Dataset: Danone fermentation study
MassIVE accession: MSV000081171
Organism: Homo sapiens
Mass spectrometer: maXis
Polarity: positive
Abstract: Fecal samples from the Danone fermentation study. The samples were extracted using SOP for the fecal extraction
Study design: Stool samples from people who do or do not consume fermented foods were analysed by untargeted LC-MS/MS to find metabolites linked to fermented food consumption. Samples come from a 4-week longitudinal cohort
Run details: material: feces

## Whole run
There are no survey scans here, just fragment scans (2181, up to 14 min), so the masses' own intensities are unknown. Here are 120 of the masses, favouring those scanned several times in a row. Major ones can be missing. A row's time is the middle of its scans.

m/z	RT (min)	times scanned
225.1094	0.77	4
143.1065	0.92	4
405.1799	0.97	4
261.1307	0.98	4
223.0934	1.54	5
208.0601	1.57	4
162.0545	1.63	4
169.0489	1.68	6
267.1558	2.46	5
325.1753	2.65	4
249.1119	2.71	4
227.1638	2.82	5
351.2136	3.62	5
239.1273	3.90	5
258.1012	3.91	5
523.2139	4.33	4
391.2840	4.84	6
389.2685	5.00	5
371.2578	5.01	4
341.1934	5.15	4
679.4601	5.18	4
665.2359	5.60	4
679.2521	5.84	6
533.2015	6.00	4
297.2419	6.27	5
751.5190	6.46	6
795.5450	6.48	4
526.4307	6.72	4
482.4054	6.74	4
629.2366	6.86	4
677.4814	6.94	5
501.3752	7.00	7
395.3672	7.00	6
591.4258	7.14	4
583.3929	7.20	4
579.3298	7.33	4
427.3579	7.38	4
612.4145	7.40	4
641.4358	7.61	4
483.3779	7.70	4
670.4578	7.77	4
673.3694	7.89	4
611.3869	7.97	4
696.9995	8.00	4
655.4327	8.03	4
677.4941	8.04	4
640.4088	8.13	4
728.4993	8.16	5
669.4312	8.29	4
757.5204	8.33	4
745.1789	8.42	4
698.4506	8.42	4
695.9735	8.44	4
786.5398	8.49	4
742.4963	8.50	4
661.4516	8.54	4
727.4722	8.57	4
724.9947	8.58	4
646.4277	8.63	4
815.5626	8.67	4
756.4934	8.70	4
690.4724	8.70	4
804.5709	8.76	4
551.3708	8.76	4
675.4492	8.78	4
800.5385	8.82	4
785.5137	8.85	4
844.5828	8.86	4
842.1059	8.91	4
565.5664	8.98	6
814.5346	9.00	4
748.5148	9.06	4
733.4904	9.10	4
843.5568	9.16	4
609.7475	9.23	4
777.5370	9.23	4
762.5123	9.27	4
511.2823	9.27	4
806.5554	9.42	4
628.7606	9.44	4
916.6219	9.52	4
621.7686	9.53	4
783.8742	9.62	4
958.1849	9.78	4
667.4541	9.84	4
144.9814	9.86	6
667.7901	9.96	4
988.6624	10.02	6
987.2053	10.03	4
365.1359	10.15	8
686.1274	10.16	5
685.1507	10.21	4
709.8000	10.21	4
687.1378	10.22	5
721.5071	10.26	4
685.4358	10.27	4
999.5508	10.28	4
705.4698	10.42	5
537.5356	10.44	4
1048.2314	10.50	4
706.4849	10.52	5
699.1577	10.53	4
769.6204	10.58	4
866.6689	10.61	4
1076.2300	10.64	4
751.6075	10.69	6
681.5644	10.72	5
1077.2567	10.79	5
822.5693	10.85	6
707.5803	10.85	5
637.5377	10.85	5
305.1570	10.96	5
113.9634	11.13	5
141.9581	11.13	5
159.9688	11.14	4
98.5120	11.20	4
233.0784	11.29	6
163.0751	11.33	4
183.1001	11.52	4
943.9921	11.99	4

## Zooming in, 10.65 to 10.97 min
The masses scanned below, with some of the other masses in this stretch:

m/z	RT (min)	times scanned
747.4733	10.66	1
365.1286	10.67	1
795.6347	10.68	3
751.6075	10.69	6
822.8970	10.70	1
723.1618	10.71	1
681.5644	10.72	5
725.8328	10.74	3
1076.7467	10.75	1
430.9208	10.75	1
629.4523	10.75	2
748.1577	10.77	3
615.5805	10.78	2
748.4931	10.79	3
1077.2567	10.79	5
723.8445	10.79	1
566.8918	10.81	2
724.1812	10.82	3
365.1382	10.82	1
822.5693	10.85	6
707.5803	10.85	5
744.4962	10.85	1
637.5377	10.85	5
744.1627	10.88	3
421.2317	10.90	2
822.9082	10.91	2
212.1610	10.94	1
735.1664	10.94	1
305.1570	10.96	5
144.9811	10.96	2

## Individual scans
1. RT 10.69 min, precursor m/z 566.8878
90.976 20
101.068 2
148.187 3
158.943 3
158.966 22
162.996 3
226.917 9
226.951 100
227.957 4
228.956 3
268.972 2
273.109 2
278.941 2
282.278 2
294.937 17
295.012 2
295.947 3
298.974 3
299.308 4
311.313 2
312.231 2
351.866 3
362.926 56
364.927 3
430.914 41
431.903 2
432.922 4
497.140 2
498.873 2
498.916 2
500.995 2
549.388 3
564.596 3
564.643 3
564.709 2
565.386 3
Reads as salt cluster ion.

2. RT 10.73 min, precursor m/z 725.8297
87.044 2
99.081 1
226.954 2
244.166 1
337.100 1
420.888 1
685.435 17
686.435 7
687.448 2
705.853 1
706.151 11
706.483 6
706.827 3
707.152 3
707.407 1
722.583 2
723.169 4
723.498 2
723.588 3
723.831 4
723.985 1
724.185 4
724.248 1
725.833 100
By mass alone: 99.081 C6H11O+, 87.044 C4H7O2+. No formula scored well. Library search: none.

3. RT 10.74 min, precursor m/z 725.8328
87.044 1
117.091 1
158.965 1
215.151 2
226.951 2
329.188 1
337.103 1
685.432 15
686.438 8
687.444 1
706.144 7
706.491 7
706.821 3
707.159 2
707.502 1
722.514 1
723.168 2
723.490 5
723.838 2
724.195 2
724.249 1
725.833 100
By mass alone: 117.091 C6H13O2+, 87.044 C4H7O2+. No formula scored well. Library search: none.

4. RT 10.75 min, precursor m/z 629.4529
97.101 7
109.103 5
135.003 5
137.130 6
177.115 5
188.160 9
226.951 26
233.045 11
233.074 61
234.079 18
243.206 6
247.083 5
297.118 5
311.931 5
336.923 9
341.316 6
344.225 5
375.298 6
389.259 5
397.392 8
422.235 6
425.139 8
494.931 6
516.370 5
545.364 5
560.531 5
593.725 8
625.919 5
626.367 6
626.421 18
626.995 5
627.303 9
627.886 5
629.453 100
Tentative composition C37H61N2O6+. This scan alone may not settle the call.

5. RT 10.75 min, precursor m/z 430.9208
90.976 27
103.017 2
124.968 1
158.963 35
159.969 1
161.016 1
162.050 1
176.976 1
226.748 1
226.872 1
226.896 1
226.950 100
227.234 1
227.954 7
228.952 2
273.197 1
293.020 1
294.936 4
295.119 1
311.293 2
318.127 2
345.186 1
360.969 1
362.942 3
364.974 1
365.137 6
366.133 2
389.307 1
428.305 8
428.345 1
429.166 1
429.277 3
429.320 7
Reads as inorganic or metal-containing ion.

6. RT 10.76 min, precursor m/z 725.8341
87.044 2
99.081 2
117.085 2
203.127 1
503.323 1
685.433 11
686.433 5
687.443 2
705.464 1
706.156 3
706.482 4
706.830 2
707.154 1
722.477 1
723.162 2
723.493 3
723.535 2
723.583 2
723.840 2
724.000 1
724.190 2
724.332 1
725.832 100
By mass alone: 99.081 C6H11O+, 87.044 C4H7O2+. No formula scored well. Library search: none.

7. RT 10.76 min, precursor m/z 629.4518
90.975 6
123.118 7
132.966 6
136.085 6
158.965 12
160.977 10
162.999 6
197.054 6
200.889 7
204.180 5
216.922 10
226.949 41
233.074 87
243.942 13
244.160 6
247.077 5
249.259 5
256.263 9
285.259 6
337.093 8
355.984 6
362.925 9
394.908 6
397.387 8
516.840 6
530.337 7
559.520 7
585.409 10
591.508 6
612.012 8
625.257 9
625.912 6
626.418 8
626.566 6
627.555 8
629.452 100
Tentative composition C37H61N2O6+. This scan alone may not settle the call.

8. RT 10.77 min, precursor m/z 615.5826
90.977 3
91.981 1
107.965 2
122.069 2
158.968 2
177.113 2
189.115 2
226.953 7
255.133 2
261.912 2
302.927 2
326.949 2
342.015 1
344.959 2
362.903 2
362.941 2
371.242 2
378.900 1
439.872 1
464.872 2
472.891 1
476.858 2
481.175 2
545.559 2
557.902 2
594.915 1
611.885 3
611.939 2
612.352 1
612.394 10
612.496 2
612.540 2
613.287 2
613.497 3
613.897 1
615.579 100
Reads as inorganic or metal-containing ion.

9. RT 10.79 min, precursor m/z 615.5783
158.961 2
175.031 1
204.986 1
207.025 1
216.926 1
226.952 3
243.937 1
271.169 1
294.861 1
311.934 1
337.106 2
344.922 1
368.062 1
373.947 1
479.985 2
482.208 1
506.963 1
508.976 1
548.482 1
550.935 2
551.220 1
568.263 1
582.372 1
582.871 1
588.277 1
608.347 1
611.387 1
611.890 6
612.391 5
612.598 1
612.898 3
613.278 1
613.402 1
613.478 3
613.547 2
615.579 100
Tentative composition C38H76N2NaO2+. Another ion of the same compound would help confirm this.

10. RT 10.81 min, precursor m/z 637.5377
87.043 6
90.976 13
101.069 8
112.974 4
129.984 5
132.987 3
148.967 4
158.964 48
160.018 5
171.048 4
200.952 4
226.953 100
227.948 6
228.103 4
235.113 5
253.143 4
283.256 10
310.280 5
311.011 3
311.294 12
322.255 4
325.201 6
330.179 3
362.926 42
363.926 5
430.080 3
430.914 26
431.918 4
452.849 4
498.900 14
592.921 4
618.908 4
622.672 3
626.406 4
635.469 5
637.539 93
Reads as inorganic or metal-containing ion.

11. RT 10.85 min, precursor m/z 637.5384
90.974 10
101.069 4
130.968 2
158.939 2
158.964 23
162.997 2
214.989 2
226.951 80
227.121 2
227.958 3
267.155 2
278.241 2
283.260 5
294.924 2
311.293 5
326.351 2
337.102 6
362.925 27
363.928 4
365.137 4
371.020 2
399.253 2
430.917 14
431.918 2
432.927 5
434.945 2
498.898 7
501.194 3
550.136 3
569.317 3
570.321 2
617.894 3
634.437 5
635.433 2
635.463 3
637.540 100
Reads as inorganic or metal-containing ion.

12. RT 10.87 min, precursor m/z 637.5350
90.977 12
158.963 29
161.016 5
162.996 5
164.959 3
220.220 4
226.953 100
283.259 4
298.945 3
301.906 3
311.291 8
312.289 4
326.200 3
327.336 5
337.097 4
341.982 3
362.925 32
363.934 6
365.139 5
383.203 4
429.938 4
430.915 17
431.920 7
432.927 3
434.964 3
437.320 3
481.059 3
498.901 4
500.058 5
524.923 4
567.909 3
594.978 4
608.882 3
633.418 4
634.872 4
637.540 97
Reads as inorganic or metal-containing ion.

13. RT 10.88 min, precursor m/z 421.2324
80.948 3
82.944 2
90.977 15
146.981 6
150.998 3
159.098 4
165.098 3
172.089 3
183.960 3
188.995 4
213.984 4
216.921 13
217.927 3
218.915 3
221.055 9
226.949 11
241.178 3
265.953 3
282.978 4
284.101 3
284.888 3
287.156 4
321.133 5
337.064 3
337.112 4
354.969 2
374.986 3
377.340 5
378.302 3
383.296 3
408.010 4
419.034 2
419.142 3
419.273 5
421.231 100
Tentative composition C18H39NaO7P+.

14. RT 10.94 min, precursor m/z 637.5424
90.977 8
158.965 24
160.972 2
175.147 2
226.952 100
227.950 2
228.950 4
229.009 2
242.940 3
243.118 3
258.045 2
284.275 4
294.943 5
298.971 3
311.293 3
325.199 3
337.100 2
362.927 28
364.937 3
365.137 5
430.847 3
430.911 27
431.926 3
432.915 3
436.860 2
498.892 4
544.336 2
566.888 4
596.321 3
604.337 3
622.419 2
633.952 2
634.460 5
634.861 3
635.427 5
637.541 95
Reads as inorganic or metal-containing ion.

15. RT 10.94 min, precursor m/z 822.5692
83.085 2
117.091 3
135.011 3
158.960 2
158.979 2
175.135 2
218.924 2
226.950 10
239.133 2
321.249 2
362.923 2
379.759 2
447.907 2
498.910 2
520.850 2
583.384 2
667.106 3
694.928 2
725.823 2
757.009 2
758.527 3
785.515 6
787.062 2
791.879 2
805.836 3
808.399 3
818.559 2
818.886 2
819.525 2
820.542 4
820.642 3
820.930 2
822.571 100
By mass alone: 117.091 C6H13O2+, 83.085 C6H11+. No formula scored well. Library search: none.

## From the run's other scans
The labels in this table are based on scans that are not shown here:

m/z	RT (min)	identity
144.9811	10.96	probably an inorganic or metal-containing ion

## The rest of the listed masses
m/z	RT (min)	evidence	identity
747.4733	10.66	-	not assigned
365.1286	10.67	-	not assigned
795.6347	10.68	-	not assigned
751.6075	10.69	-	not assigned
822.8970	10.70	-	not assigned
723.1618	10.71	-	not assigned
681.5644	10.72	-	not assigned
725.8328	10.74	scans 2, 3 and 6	not assigned
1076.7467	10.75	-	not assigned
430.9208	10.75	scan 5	probably an inorganic or metal-containing ion
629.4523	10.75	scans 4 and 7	tentatively C37H61N2O6+
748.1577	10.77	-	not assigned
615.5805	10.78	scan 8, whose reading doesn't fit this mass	not assigned
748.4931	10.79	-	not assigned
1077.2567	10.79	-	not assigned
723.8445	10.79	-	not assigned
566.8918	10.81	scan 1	probably a salt cluster ion
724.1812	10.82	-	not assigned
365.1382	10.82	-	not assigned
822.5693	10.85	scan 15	not assigned
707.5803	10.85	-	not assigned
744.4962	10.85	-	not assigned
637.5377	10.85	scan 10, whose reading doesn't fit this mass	not assigned
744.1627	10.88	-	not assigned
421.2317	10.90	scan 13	tentatively C18H39NaO7P+
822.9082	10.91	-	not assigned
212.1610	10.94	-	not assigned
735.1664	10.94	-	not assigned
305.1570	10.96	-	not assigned